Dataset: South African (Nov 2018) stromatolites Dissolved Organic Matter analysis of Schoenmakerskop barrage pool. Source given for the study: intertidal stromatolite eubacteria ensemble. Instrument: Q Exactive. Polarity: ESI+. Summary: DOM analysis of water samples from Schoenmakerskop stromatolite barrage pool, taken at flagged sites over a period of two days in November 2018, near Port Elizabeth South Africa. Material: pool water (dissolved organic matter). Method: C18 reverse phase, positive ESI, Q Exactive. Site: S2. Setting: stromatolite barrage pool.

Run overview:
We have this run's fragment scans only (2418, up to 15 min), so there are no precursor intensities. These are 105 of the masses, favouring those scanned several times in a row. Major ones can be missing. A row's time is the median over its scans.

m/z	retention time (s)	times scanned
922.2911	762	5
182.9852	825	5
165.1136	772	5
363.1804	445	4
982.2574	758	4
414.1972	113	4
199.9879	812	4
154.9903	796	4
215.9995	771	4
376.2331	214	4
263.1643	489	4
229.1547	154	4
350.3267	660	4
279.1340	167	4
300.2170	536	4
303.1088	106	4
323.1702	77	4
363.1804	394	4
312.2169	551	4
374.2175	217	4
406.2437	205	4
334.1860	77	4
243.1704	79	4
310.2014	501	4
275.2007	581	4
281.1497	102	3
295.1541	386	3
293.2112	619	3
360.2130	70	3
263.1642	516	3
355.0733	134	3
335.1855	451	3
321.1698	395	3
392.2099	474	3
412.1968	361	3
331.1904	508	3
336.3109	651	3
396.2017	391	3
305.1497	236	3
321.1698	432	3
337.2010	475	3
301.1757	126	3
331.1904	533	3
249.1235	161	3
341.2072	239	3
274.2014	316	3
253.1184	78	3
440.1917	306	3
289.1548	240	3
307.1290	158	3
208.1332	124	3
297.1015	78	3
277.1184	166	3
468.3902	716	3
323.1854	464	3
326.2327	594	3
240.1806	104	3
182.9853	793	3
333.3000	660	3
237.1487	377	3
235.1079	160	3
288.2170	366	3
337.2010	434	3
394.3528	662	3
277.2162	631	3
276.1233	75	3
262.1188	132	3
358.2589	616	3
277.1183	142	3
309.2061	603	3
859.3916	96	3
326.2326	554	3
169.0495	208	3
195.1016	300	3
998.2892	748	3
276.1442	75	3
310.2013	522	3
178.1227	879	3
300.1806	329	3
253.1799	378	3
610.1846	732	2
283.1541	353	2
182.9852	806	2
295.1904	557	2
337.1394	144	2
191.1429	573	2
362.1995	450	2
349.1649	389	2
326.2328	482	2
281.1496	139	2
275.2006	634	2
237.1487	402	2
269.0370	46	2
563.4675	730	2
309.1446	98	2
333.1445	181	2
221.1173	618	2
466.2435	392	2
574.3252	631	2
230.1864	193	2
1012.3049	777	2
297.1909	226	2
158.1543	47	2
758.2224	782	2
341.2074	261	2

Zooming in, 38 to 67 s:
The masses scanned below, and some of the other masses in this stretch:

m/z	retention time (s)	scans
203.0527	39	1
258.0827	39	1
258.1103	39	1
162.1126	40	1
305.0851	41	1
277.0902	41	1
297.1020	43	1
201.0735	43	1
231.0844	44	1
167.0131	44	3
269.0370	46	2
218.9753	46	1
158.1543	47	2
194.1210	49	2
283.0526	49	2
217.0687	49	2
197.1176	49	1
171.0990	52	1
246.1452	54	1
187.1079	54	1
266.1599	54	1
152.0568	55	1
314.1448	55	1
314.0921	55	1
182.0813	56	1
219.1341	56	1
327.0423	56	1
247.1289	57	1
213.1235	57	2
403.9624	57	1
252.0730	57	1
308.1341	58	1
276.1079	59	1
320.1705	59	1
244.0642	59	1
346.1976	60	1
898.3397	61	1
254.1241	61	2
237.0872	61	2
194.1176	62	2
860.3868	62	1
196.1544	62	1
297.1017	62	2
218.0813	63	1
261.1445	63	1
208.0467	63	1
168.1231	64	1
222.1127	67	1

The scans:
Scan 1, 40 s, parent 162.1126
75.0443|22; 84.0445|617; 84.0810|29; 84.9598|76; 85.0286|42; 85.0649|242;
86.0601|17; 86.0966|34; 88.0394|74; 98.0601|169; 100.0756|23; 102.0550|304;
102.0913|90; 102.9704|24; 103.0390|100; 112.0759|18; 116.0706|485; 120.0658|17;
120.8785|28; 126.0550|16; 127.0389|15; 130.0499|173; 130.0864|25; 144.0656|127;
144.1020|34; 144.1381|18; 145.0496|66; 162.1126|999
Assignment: Ion formula C7H16NO3+; adduct and structure open. (p = 0.98).
Peak formulas, by exact mass:
- 84.0445 C4H6NO+
- 84.0810 C5H10N+ (C2H6O3 lost)
- 85.0286 C4H5O2+
- 85.0649 C5H9O+ (C2H7NO2 lost)
- 86.0966 C5H12N+ (C2H4O3 lost)
- 88.0394 C3H6NO2+ (C4H10O lost)
- 98.0601 C5H8NO+
- 102.0550 C4H8NO2+ (C3H8O lost)
- 102.0913 C5H12NO+ (C2H4O2 lost)
- 103.0390 C4H7O3+ (C3H9N lost)
- 116.0706 C5H10NO2+ (C2H6O lost)
- 130.0864 C6H12NO2+ (CH4O lost)
- 144.1020 C7H14NO2+ (H2O lost)
- 162.1126 precursor

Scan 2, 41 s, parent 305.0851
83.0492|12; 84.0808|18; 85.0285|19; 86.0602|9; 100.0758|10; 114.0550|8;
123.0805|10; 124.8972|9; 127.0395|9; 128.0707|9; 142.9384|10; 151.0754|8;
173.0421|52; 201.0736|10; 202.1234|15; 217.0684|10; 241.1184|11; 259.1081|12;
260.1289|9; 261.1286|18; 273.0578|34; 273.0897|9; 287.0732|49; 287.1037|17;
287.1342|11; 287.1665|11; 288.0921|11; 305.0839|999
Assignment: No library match. Formula: undetermined. Losses from the precursor: H2O to 287.0732, CH4O to 273.0578, C5H8O4 to 173.0421. Small ions: 151.0754 C9H11O2+, 128.0707 C6H10NO2+, 123.0805 C8H11O+, 114.0550 C5H8NO2+, 100.0758 C5H10NO+, 86.0602 C4H8NO+, 85.0285 C4H5O2+, 84.0808 C5H10N+, 83.0492 C5H7O+.

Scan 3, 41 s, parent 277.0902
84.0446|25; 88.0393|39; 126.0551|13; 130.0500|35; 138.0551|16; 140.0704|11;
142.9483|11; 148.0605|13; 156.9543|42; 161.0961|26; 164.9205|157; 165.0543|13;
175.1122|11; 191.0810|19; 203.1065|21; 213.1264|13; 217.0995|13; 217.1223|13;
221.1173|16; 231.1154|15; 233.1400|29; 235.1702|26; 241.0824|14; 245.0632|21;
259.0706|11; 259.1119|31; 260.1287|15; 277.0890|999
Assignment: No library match. Formula: undetermined. Losses from the precursor: CH4O to 245.0632. Small ions: 148.0605 C5H10NO4+, 140.0704 C7H10NO2+, 138.0551 C7H8NO2+, 130.0500 C5H8NO3+, 126.0551 C6H8NO2+, 88.0393 C3H6NO2+, 84.0446 C4H6NO+.

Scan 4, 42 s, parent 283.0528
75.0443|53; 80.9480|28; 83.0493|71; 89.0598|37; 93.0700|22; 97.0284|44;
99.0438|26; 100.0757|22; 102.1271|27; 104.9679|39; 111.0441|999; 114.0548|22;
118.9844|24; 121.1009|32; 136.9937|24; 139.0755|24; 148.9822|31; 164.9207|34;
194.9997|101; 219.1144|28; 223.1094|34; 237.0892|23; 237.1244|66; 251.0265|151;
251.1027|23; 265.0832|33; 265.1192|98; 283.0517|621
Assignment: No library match. Tentative formulas, best first: C17H12ClO2+, score 0.10. Losses from the precursor: CH4O to 251.0265. Small ions: 83.0493 C5H7O+, 75.0443 C3H7O2+.

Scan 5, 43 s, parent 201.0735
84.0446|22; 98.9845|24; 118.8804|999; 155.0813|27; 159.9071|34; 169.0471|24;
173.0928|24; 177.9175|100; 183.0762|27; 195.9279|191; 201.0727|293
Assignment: Best ion formula, uncertain: C7H14NaO5+. The call may need more than this one scan. Much of the strong signal is not assigned to this ion.

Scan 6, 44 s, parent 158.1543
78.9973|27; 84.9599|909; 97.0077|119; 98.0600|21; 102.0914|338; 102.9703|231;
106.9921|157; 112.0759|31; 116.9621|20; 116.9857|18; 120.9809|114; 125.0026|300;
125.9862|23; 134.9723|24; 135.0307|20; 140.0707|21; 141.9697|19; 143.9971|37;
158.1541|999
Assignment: Best ion formula, uncertain: C9H20NO+. Much of the strong signal is not assigned to this ion.

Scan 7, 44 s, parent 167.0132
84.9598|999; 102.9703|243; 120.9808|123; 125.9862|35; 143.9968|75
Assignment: Reads as inorganic or metal-containing ion. (p = 0.80)

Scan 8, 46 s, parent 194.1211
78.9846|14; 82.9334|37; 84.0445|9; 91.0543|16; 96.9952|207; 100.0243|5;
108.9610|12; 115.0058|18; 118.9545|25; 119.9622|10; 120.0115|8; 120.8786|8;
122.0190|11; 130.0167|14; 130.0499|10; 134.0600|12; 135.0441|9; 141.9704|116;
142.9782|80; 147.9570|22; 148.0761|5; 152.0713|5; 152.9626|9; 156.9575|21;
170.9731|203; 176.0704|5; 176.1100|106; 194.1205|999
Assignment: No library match. Formula: undetermined. Losses from the precursor: H2O to 176.1100.

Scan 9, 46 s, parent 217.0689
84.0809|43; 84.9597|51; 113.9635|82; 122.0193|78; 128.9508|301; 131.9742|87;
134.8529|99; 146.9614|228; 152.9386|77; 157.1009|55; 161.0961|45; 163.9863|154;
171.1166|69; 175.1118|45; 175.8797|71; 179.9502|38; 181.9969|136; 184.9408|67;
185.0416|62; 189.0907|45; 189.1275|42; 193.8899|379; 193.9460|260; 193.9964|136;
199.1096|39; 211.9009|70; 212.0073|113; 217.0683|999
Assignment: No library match. Formula: undetermined. Losses from the precursor: CH4O to 185.0416. Small ions: 157.1009 C12H13+.

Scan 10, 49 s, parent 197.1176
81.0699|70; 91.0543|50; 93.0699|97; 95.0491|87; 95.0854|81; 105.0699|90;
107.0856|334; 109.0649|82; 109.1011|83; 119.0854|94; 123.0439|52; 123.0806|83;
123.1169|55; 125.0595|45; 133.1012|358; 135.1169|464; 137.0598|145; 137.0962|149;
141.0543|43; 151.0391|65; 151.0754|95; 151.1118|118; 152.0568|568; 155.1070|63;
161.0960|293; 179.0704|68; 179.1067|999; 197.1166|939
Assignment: Likely Loliolide, CC1(C)CC(O)CC2(C)OC(=O)C=C12 or a close isomer (C11H16O3, [M+H]+). (p = 0.78).
Peak formulas, by exact mass:
- 81.0699 C6H9+
- 91.0543 C7H7+
- 93.0699 C7H9+
- 95.0491 C6H7O+
- 95.0854 C7H11+
- 105.0699 C8H9+ (C3H8O3 lost)
- 107.0856 C8H11+ (C3H6O3 lost)
- 109.0649 C7H9O+ (C4H8O2 lost)
- 109.1011 C8H13+ (C3H4O3 lost)
- 119.0854 C9H11+ (C2H6O3 lost)
- 123.0439 C7H7O2+ (C4H10O lost)
- 123.0806 C8H11O+ (C3H6O2 lost)
- 123.1169 C9H15+ (C2H2O3 lost)
- 125.0595 C7H9O2+ (C4H8O lost)
- 133.1012 C10H13+ (CH2O2 + H2O lost)
- 135.1169 C10H15+ (CH2O3 lost)
- 137.0598 C8H9O2+ (C3H8O lost)
- 137.0962 C9H13O+ (C2H4O2 lost)
- 141.0543 C7H9O3+ (C4H8 lost)
- 151.0754 C9H11O2+ (C2H6O lost)
- 151.1118 C10H15O+ (CH2O2 lost)
- 155.1070 C9H15O2+ (C2H2O lost)
- 161.0960 C11H13O+ (2 H2O lost)
- 179.1067 C11H15O2+ (H2O lost)
- 197.1166 precursor
Ranked candidates for C11H16O3 [M+H]+:
- Loliolide, CC1(C)CC(O)CC2(C)OC(=O)C=C12 (41%)
- other (59%)

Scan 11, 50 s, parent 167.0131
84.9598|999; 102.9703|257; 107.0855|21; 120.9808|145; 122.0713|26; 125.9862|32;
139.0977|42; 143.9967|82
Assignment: Reads as inorganic or metal-containing ion. (p = 0.80)

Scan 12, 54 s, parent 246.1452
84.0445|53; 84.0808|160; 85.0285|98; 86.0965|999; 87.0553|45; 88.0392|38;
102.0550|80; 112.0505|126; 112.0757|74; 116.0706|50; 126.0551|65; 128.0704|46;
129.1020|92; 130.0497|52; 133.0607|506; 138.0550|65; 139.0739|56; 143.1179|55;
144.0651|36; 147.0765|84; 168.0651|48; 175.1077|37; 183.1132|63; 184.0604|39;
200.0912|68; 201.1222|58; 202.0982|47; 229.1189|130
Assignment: Likely formula C10H19N3O4 ([M+H]+, ion C10H20N3O4+). (p = 0.99).
Peak formulas, by exact mass:
- 84.0445 C4H6NO+
- 84.0808 C5H10N+
- 85.0285 C4H5O2+
- 86.0965 C5H12N+
- 87.0553 C3H7N2O+
- 102.0550 C4H8NO2+
- 112.0505 C4H6N3O+
- 112.0757 C6H10NO+
- 116.0706 C5H10NO2+
- 126.0551 C6H8NO2+
- 128.0704 C6H10NO2+
- 129.1020 C6H13N2O+
- 130.0497 C5H8NO3+
- 133.0607 C4H9N2O3+
- 138.0550 C7H8NO2+
- 143.1179 C7H15N2O+
- 147.0765 C5H11N2O3+ (C5H9NO lost)
- 168.0651 C8H10NO3+
- 183.1132 C9H15N2O2+ (CH5NO2 lost)
- 200.0912 C9H14NO4+ (CH6N2 lost)
- 229.1189 C10H17N2O4+ (NH3 lost)

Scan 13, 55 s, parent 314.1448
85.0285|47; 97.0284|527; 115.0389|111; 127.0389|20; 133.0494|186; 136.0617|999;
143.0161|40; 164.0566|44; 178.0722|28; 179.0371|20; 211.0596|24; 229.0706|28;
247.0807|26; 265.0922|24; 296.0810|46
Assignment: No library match. Formula: undetermined. Small ions: 136.0617 C5H6N5+, 133.0494 C5H9O4+, 97.0284 C5H5O2+.

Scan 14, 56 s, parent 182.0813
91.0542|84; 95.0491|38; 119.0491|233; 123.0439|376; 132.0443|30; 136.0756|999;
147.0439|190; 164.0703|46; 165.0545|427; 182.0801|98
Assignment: Putatively Tyrosine (C9H11NO3, [M+H]+): NC(Cc1ccc(O)cc1)C(=O)O.
Peak formulas, by exact mass:
- 91.0542 C7H7+ (C2H5NO3 lost)
- 95.0491 C6H7O+ (C3H5NO2 lost)
- 119.0491 C8H7O+ (CH5NO2 lost)
- 123.0439 C7H7O2+ (C2H5NO lost)
- 136.0756 C8H10NO+ (CH2O2 lost)
- 147.0439 C9H7O2+ (H2O + NH3 lost)
- 165.0545 C9H9O3+ (NH3 lost)
- 182.0801 precursor

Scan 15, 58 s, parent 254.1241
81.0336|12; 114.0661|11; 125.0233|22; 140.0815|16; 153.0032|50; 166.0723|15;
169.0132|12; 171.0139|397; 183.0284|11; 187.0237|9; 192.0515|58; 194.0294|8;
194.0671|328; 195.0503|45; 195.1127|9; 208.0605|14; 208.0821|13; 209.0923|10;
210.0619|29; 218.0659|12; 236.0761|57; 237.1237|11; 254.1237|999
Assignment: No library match. Formula: undetermined. Losses from the precursor: C3H9N to 195.0503.

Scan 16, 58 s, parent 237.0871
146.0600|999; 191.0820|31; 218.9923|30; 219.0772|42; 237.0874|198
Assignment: Ion formula C11H13N2O4+; adduct and structure open. (p = 0.99).
Peak formulas, by exact mass:
- 146.0600 C9H8NO+ (C2H5NO3 lost)
- 219.0772 C11H11N2O3+ (H2O lost)
- 237.0874 precursor
Ranked candidates for C11H12N2O4 [M+H]+:
- 3-(3-hydroxy-2-oxo-2,3-dihydro-1H-indol-3-yl)-alanine, NC(CC1(O)C(=O)Nc2ccccc21)C(=O)O (34%)
- O=C(O)C(Cc1c[nH]c2ccc(O)cc12)NO (6%)
- Formylkynurenine, NC(CC(=O)c1ccccc1NC=O)C(=O)O (4%)
- other (56%)

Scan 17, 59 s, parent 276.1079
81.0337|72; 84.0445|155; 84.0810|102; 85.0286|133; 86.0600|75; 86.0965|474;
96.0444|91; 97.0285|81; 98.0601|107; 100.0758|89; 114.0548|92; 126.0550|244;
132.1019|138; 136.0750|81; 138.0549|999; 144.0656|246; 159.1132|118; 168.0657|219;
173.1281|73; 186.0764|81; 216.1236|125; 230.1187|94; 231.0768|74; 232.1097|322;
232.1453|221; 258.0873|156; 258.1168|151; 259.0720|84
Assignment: Ion formula C11H18NO7+; adduct and structure open. (p = 1.00).
Peak formulas, by exact mass:
- 81.0337 C5H5O+
- 84.0445 C4H6NO+
- 84.0810 C5H10N+
- 85.0286 C4H5O2+
- 86.0600 C4H8NO+
- 86.0965 C5H12N+
- 96.0444 C5H6NO+
- 97.0285 C5H5O2+
- 98.0601 C5H8NO+
- 100.0758 C5H10NO+
- 114.0548 C5H8NO2+
- 126.0550 C6H8NO2+
- 132.1019 C6H14NO2+
- 136.0750 C8H10NO+
- 138.0549 C7H8NO2+
- 144.0656 C6H10NO3+
- 168.0657 C8H10NO3+
- 186.0764 C8H12NO4+ (C3H6O3 lost)
Ranked candidates:
- N-Acetylmuramic Acid, CC(=O)NC1C(O)OC(CO)C(O)C1OC(C)C(=O)O as [M+H-H2O]+ (9%)
- CC(O)=NC1C2OCC(O2)C(O)C1OC(C)C(=O)O as [M+H]+ (9%)
- C=CC(=O)N(C(C)=O)C1C(O)OC(CO)C(O)C1O as [M+H]+ (3%)
- other (79%)

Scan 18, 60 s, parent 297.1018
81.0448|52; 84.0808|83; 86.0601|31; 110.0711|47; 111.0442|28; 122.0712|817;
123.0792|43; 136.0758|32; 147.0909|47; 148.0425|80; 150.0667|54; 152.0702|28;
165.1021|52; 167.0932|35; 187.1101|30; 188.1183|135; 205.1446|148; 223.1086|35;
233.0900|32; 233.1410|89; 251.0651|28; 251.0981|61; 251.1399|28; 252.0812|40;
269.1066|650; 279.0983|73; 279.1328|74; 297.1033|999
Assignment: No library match. Tentative formulas, best first: C12H17N4O3S+, score 0.87. The first would be C12H16N4O3S as [M+H]+. Assuming C12H17N4O3S+: assigned ions: 269.1066 C11H17N4O2S+, 223.1086 C11H15N2O3+, 205.1446 C11H17N4+, 188.1183 C11H14N3+, 167.0932 C7H11N4O+, 165.1021 C9H13N2O+, 150.0667 C7H8N3O+, 148.0425 C5H10NO2S+, 147.0909 C9H11N2+, 122.0712 C6H8N3+, 110.0711 C5H8N3+, 84.0808 C5H10N+, 81.0448 C4H5N2+. Losses from the precursor: CO to 269.1066.

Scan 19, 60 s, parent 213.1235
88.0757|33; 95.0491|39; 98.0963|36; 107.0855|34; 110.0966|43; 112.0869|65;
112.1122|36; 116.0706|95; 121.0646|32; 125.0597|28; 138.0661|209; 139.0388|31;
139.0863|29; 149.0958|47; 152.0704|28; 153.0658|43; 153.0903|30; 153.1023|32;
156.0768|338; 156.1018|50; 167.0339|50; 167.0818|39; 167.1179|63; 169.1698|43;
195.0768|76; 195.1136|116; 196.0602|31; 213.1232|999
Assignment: Best ion formula, uncertain: C10H17N2O3+.

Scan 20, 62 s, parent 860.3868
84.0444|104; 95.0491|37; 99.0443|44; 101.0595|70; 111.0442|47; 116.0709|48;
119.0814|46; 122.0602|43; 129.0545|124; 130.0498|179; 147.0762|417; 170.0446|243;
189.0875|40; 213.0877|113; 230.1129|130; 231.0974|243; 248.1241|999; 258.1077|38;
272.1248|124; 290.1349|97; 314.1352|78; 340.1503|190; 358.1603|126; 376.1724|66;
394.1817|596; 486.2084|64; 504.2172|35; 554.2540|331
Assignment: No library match. Formula: undetermined. Small ions: 170.0446 C7H8NO4+, 147.0762 C5H11N2O3+, 130.0498 C5H8NO3+, 129.0545 C6H9O3+, 101.0595 C5H9O2+, 84.0444 C4H6NO+.

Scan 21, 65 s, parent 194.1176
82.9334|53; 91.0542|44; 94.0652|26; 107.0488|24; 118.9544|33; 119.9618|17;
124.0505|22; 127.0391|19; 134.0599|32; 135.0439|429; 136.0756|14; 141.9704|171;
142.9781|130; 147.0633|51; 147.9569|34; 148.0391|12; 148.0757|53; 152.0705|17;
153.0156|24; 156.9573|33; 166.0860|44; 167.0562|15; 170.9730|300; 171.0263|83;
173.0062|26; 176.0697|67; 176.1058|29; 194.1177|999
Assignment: Likely formula C11H15NO2 ([M+H]+, ion C11H16NO2+).

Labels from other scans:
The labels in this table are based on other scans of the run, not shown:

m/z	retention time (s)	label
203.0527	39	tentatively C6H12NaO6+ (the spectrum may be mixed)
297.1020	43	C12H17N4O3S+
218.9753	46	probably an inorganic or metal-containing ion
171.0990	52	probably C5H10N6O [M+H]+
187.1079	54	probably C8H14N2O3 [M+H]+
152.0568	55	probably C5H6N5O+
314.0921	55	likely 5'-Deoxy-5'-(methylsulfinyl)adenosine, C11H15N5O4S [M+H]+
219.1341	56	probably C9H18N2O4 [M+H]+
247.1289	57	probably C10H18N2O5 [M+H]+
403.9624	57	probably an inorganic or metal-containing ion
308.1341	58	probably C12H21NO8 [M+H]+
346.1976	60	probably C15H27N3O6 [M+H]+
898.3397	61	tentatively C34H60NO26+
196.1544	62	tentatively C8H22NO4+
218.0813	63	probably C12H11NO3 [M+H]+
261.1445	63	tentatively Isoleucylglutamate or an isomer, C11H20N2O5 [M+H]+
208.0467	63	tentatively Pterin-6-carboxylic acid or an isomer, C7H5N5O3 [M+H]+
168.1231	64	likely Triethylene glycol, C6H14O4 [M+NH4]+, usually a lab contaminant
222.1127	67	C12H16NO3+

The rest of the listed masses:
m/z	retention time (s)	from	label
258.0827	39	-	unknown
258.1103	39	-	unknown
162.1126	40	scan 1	C7H16NO3+
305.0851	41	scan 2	unknown
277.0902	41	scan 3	unknown
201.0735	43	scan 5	tentatively C7H14NaO5+ (the spectrum may be mixed)
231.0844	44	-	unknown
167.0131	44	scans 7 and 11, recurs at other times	probably an inorganic or metal-containing ion (perhaps background, or a peak's tail)
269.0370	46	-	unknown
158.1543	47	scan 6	tentatively C9H20NO+ (the spectrum may be mixed)
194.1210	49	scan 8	unknown
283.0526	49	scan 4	unknown
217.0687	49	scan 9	unknown
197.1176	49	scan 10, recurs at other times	likely Loliolide or an isomer, C11H16O3 [M+H]+ (perhaps background, or a peak's tail)
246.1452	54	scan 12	probably C10H19N3O4 [M+H]+
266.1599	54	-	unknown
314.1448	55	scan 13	unknown
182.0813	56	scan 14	putatively Tyrosine, C9H11NO3 [M+H]+
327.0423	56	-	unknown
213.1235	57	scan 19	tentatively C10H17N2O3+
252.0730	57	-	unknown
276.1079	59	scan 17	C11H18NO7+
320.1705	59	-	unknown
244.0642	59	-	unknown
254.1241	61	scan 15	unknown
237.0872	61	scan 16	C11H13N2O4+
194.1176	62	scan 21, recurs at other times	probably C11H15NO2 [M+H]+ (perhaps background, or a peak's tail)
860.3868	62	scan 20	unknown
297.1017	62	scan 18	unknown